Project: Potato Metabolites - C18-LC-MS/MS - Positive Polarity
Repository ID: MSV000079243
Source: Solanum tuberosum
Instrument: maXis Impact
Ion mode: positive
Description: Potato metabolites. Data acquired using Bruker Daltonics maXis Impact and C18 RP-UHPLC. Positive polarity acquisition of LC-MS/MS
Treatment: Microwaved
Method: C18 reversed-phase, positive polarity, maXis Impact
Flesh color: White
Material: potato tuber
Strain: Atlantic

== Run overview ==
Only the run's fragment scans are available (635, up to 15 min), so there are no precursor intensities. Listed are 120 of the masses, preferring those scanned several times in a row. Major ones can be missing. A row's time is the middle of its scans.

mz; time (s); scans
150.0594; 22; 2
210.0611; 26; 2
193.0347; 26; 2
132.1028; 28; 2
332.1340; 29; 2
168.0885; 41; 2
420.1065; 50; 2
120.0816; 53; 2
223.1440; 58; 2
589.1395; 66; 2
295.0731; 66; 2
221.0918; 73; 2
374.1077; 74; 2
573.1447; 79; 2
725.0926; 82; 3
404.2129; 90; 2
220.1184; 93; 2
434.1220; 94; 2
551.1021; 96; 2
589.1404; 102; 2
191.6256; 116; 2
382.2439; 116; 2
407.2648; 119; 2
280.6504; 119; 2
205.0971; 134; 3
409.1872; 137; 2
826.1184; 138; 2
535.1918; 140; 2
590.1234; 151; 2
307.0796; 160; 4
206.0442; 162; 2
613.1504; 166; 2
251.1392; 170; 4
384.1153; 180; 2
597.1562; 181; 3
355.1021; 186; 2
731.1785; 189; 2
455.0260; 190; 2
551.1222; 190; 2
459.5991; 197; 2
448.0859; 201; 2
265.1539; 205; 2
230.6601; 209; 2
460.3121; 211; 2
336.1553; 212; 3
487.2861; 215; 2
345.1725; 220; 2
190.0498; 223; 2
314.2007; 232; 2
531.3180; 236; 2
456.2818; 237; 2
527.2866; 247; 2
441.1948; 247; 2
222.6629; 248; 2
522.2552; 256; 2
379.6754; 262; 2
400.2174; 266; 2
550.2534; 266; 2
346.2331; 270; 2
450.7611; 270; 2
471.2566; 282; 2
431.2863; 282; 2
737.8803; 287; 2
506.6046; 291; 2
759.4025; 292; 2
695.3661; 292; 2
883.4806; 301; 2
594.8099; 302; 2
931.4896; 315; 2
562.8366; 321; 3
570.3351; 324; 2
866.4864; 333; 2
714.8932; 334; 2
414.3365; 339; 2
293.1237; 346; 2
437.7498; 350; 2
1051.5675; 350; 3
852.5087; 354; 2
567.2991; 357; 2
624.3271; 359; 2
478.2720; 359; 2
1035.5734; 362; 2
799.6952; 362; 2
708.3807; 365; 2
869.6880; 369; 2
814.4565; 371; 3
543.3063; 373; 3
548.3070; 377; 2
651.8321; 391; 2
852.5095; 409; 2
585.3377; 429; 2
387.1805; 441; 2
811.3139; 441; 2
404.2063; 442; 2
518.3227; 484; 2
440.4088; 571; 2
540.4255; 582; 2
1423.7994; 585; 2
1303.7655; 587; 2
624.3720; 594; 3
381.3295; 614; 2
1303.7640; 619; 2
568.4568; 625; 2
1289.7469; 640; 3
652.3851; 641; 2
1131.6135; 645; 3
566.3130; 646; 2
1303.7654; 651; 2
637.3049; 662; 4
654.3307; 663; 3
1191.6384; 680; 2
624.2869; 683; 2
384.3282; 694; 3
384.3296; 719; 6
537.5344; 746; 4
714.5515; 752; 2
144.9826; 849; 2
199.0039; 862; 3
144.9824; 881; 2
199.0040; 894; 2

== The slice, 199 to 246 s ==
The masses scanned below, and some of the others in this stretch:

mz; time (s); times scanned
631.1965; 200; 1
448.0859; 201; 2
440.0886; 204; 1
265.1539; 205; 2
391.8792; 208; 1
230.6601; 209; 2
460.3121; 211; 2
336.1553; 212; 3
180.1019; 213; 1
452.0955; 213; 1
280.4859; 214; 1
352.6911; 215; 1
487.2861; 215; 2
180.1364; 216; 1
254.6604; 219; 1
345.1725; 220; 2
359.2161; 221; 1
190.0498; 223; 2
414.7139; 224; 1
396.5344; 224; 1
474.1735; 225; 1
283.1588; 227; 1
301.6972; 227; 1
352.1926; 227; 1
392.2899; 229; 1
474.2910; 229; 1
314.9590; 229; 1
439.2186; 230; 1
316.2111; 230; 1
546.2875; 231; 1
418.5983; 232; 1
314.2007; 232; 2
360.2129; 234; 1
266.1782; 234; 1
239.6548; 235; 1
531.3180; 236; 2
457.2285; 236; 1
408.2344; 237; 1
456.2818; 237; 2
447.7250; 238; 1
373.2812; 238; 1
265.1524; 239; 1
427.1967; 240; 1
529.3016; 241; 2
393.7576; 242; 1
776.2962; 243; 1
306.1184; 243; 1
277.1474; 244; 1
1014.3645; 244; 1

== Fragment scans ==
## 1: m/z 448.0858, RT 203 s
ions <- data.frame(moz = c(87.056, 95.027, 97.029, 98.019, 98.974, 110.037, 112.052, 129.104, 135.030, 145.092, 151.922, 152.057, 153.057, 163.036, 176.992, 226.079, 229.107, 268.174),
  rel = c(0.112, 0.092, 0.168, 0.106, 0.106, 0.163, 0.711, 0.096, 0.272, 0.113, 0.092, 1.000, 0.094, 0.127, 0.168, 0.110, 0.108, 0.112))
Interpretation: Tentative composition C14H19N5O10P+.
Assigned peaks:
- 87.056 C3H7N2O+
- 97.029 C5H5O2+
- 163.036 C4H7N2O5+
Structure candidates for C14H18N5O10P [M+H]+, most likely first:
- CC(=O)OP(=O)(OCC1OC(n2cnc3c(=O)[nH]c(N)nc32)C(O)C1O)OC(C)=O, p=0.22
- CC(=O)OCC1OC(n2cnc3c(=O)[nH]c(N)nc32)C(OC(C)=O)C1OP(=O)(O)O, p=0.12
- not listed, p=0.66

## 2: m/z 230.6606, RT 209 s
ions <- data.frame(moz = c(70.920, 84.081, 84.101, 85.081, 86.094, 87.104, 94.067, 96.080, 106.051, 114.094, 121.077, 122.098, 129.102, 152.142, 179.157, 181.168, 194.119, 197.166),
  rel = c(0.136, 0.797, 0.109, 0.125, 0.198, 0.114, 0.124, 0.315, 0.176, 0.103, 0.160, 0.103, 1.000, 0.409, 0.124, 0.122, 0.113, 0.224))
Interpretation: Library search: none. No formula scored well.

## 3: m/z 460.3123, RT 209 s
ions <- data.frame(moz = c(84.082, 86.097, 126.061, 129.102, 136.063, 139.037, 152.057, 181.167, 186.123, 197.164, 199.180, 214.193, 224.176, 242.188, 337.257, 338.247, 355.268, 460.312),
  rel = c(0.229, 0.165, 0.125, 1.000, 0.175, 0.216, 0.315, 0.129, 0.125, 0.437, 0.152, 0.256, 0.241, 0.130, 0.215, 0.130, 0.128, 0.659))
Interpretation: C21H42N5O6+; most likely C21H41N5O6 as [M+H]+. No structure assigned. Likely class: Polypeptides. A better scan would help confirm this.
Assigned peaks:
- 86.097 C5H12N+
- 136.063 C5H6N5+
- 139.037 C5H5N3O2+•
- 186.123 C8H16N3O2+
- 197.164 C11H21N2O+
- 199.180 C11H23N2O+
- 224.176 C12H22N3O+
- 355.268 C18H35N4O3+
- 460.312 C21H42N5O6+ (precursor)

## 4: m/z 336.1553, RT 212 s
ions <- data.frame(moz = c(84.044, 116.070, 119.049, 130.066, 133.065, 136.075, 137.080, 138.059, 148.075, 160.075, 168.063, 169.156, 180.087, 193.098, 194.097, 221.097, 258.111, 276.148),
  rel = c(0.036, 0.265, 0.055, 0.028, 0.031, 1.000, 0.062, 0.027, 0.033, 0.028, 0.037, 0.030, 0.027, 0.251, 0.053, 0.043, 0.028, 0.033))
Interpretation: [M+H]+ of C16H21N3O5; a weak lead is Gly-Tyr-Pro, NCC(=O)NC(Cc1ccc(O)cc1)C(=O)N1CCCC1C(=O)O or something close to it. Likely class: Carboxylic acids and derivatives.
Assigned peaks:
- 116.070 C5H10NO2+
- 119.049 C8H7O+
- 136.075 C8H10NO+
- 193.098 C10H13N2O2+
- 194.097 C14H12N+
Structure candidates for C16H21N3O5 [M+H]+, most likely first:
- Gly-Tyr-Pro, NCC(=O)NC(Cc1ccc(O)cc1)C(=O)N1CCCC1C(=O)O, p=0.43
- Tyr-Gly-Pro, NC(Cc1ccc(O)cc1)C(=O)NCC(=O)N1CCCC1C(=O)O, p=0.05
- not listed, p=0.52

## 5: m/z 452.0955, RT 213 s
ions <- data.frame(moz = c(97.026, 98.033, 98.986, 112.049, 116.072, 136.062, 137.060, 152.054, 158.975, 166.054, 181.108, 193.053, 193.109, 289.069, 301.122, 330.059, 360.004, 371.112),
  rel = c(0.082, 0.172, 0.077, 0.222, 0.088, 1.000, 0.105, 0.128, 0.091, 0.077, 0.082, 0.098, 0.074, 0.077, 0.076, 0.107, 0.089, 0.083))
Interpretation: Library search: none. No formula scored well. Small ions: 116.072 C5H10NO2+, 112.049 C4H6N3O+.

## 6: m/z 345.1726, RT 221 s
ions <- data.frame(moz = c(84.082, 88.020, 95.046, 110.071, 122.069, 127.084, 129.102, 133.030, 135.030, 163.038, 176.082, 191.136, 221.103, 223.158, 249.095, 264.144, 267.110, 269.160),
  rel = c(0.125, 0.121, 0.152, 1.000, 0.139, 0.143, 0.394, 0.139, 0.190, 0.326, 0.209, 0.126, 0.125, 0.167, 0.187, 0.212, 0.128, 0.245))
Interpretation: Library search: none. No formula scored well.

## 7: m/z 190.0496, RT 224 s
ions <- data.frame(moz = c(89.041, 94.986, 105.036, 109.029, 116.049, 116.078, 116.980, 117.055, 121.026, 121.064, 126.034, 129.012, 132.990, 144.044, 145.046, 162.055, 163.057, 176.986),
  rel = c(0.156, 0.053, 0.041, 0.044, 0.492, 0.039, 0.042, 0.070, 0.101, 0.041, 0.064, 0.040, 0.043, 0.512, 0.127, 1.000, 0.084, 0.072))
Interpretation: [M+H]+ of C10H7NO3, probably Kynurenic acid, O=C(O)c1cc(=O)c2ccccc2[nH]1. Likely class: Quinolines and derivatives. A better scan would help confirm this.
Assigned peaks:
- 109.029 C6H5O2+ (loss of C4H3NO)
- 116.049 C8H6N+ (loss of C2H2O3)
- 144.044 C9H6NO+ (loss of CH2O2)
- 162.055 C9H8NO2+ (loss of CO)
Structure candidates for C10H7NO3 [M+H]+, most likely first:
- Kynurenic acid, O=C(O)c1cc(=O)c2ccccc2[nH]1, p=0.74
- 8-hydroxy-2-quinolinecarboxylic acid, O=C(O)c1ccc2cccc(O)c2n1, p=0.05
- not listed, p=0.21

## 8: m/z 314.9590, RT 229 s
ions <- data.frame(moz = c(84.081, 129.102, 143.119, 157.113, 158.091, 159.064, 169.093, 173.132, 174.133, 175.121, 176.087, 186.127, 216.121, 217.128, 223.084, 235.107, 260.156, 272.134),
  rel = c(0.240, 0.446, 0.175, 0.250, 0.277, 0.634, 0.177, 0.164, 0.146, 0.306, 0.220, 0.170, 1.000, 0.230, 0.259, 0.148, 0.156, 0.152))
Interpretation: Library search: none. No formula scored well. Small ions: 84.081 C5H10N+.

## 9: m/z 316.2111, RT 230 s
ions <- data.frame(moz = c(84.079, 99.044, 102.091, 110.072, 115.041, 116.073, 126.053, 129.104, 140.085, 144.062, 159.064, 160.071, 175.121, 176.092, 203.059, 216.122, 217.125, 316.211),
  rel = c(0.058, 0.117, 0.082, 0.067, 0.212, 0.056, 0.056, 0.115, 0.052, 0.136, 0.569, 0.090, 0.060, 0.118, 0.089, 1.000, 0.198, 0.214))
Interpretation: [M+H]+ of C16H29NO5; best candidate, uncertain: COC(=O)CCC(=O)OCCN1C(C)(C)CC(O)CC1(C)C.
Assigned peaks:
- 99.044 C5H7O2+
- 102.091 C5H12NO+
- 115.041 C8H5N+•
- 159.064 C7H11O4+
- 176.092 C7H14NO4+
- 216.122 C10H18NO4+
- 316.211 C16H30NO5+ (precursor)
Structure candidates for C16H29NO5 [M+H]+, most likely first:
- COC(=O)CCC(=O)OCCN1C(C)(C)CC(O)CC1(C)C, p=0.58
- C=C(CC(=O)OC)OOCCN1C(C)(C)CC(O)CC1(C)C, p=0.14
- not listed, p=0.28

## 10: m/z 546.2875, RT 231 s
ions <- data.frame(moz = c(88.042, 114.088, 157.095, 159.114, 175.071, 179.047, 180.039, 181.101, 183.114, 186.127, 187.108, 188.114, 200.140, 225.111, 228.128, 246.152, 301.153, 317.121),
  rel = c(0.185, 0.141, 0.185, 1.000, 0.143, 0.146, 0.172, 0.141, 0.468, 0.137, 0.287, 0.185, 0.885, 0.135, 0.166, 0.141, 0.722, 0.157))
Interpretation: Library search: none. No formula scored well.

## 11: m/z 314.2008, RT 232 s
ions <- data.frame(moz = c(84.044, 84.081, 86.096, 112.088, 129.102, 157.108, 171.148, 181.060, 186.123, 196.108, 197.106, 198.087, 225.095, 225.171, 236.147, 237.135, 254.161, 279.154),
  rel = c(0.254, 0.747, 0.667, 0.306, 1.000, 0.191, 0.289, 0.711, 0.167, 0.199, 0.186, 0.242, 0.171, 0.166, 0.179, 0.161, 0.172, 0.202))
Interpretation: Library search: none. No formula scored well. Small ions: 86.096 C5H12N+, 84.081 C5H10N+, 84.044 C4H6NO+.

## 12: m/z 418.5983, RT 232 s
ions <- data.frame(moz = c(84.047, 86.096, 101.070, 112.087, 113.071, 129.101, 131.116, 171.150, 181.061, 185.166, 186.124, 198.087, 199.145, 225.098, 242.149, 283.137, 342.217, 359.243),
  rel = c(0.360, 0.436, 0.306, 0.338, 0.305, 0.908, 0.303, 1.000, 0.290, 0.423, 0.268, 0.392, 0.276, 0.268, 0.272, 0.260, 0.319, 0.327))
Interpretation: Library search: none. No formula scored well. Small ions: 113.071 C5H9N2O+, 101.070 C4H9N2O+, 86.096 C5H12N+.

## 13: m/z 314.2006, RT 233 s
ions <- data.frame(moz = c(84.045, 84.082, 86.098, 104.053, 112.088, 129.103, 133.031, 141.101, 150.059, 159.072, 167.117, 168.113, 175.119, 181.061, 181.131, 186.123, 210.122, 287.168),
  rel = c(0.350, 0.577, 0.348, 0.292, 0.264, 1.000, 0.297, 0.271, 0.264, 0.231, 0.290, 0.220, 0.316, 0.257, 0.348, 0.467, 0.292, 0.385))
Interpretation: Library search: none. No formula scored well. Small ions: 84.045 C4H6NO+.

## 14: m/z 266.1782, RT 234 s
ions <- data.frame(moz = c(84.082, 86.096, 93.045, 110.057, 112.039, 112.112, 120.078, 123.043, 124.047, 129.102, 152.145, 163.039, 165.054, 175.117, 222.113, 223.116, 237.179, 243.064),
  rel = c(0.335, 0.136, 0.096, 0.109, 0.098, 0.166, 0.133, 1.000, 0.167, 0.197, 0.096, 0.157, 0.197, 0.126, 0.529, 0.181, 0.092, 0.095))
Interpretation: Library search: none. No formula scored well. Small ions: 86.096 C5H12N+.

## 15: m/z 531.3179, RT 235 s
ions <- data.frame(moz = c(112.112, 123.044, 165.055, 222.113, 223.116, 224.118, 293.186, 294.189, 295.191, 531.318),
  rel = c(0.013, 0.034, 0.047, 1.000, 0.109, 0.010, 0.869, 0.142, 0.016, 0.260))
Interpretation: [M+H]+ of C28H42N4O6, probably Kukoamine A, O=C(CCc1ccc(O)c(O)c1)NCCCNCCCCNCCCNC(=O)CCc1ccc(O)c(O)c1. Likely class: Phenols.
Assigned peaks:
- 165.055 C9H9O3+ (piece *C(=O)CCc1ccc(O)c(O)c1)
- 222.113 C12H16NO3+ (piece *CCCNC(=O)CCc1ccc(O)c(O)c1)
- 293.186 C16H25N2O3+ (piece *CCCCNCCCNC(=O)CCc1ccc(O)c(O)c1)
- 531.318 C28H43N4O6+ (precursor)
Structure candidates for C28H42N4O6 [M+H]+, most likely first:
- Kukoamine A, O=C(CCc1ccc(O)c(O)c1)NCCCNCCCCNCCCNC(=O)CCc1ccc(O)c(O)c1, p=0.80
- Kukoamine B, NCCCN(CCCCNCCCNC(=O)CCc1ccc(O)c(O)c1)C(=O)CCc1ccc(O)c(O)c1, p=0.14
- not listed, p=0.06

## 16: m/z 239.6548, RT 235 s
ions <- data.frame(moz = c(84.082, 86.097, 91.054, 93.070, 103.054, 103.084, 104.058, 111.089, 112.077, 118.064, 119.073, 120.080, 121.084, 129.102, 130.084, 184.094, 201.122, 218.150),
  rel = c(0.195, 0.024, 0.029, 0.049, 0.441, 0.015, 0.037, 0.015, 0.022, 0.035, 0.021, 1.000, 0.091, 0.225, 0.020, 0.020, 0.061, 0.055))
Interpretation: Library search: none. No formula scored well.

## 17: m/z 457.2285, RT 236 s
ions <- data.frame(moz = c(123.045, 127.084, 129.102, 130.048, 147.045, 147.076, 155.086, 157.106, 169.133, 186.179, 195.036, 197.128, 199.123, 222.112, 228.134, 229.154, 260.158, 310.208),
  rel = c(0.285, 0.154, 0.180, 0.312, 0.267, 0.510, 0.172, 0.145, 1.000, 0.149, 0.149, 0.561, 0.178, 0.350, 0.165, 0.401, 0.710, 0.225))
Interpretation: Tentative composition C20H33N4O8+. This spectrum alone may not be enough to confirm it.
Assigned peaks:
- 123.045 C7H7O2+
- 147.045 C9H7O2+
- 147.076 C5H11N2O3+
- 155.086 C12H11+
- 169.133 C9H17N2O+
- 197.128 C10H17N2O2+
- 199.123 C13H15N2+
- 222.112 C12H16NO3+
- 228.134 C10H18N3O3+
- 229.154 C11H21N2O3+

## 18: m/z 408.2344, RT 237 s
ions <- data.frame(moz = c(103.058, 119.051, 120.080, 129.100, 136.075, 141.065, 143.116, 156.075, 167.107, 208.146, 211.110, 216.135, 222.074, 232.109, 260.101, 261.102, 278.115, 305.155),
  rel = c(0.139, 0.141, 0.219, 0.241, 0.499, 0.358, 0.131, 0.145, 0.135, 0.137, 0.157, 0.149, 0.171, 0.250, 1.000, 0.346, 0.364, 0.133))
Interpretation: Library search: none. No formula scored well.

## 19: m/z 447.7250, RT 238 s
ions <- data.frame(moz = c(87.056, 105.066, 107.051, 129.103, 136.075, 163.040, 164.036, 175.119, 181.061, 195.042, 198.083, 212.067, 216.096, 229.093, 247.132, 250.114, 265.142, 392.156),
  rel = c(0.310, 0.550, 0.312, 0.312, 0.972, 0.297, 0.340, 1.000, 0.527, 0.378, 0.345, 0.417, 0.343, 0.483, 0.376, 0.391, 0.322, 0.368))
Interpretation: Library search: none. No formula scored well. Small ions: 87.056 C3H7N2O+.

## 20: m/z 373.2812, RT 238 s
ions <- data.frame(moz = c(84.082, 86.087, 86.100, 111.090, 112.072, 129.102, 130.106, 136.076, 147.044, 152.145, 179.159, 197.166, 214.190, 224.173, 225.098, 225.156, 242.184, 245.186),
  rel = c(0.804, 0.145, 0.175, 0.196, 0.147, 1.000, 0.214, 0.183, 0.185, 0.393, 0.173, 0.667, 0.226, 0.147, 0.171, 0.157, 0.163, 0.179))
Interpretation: The ion is C18H37N4O4+. A better scan would help confirm this.

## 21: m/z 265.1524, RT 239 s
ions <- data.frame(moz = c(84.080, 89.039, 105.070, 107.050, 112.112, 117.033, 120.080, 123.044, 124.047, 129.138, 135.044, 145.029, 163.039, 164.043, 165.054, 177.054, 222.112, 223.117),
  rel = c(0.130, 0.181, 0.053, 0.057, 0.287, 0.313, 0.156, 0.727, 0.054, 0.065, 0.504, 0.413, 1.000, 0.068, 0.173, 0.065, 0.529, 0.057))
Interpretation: C14H21N2O3+; most likely C14H20N2O3 as [M+H]+. No structure assigned.
Assigned peaks:
- 84.080 C5H10N+
- 89.039 C7H5+
- 105.070 C8H9+
- 107.050 C7H7O+
- 112.112 C7H14N+
- 117.033 C8H5O+
- 123.044 C7H7O2+
- 129.138 C7H17N2+
- 135.044 C8H7O2+
- 145.029 C9H5O2+
- 163.039 C9H7O3+
- 165.054 C9H9O3+
- 177.054 C10H9O3+ (loss of C4H12N2)
- 222.112 C12H16NO3+ (loss of C2H5N)
Structure candidates for C14H20N2O3 [M+H]+, most likely first:
- N-(5-aminopentyl)-3-(3,4-dihydroxyphenyl)prop-2-enamide, NCCCCCNC(=O)C=Cc1ccc(O)c(O)c1 (in silico), p=0.15
- not listed, p=0.85

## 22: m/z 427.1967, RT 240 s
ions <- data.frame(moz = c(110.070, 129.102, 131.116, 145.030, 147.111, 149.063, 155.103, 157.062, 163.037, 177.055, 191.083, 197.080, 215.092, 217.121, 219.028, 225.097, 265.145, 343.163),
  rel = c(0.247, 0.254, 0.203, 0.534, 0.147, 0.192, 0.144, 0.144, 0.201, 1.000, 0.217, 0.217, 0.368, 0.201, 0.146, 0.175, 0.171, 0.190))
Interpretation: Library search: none. No formula scored well. Neutral losses: C6H10O5 to 265.145.

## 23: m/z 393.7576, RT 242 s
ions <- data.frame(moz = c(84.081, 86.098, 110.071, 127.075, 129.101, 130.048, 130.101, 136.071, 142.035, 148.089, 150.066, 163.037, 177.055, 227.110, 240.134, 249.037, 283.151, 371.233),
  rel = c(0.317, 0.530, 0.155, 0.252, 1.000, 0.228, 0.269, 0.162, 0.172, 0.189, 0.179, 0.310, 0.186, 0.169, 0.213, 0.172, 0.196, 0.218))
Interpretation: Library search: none. No formula scored well. Small ions: 84.081 C5H10N+.

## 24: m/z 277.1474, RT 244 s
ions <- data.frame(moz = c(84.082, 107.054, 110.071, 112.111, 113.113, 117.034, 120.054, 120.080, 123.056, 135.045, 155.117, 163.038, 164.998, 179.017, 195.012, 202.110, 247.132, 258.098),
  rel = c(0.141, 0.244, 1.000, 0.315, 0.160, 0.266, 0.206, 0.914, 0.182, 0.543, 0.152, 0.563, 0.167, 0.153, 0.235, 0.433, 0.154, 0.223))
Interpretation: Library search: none. No formula scored well. Small ions: 112.111 C7H14N+, 84.082 C5H10N+.

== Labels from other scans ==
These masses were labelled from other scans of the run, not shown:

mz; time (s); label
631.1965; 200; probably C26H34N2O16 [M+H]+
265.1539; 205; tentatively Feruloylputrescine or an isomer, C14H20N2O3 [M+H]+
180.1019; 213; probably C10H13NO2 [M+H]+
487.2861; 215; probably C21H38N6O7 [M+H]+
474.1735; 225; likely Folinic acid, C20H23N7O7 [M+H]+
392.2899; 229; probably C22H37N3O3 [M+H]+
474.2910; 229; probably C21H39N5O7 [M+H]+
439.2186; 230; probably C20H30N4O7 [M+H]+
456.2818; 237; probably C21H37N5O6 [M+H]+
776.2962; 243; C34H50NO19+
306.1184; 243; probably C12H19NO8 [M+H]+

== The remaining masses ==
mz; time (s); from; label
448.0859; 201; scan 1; tentatively C14H19N5O10P+
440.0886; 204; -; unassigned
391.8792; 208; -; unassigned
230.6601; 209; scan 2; unassigned
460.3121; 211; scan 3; probably C21H41N5O6 [M+H]+
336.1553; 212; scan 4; tentatively Gly-Tyr-Pro or an isomer, C16H21N3O5 [M+H]+
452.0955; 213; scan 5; unassigned
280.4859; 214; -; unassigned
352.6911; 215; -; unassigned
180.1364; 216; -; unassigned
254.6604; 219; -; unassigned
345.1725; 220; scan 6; unassigned
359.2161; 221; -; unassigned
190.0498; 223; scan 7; likely Kynurenic acid, C10H7NO3 [M+H]+
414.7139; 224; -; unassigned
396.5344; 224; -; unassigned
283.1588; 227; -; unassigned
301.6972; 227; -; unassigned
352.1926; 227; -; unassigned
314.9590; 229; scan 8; unassigned
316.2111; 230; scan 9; tentatively COC(=O)CCC(=O)OCCN1C(C)(C)CC(O)CC1(C)C, C16H29NO5 [M+H]+, usually a lab contaminant
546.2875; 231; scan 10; unassigned
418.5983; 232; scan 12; unassigned
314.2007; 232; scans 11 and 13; unassigned
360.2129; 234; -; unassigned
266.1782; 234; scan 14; unassigned
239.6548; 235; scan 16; unassigned
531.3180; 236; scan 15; likely Kukoamine A, C28H42N4O6 [M+H]+
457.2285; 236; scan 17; tentatively C20H33N4O8+
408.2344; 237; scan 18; unassigned
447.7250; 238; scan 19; unassigned
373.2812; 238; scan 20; probably C18H37N4O4+
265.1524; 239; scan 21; probably C14H20N2O3 [M+H]+
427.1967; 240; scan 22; unassigned
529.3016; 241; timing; probably [2M+H]+ of the molecule that gives 265.1524 (C14H20N2O3)
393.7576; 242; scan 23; unassigned
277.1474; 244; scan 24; unassigned
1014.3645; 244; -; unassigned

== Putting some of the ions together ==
- At 239 s, 2 masses probably come from one molecule, C14H20N2O3: 265.1524 [M+H]+ and 529.3016 [2M+H]+.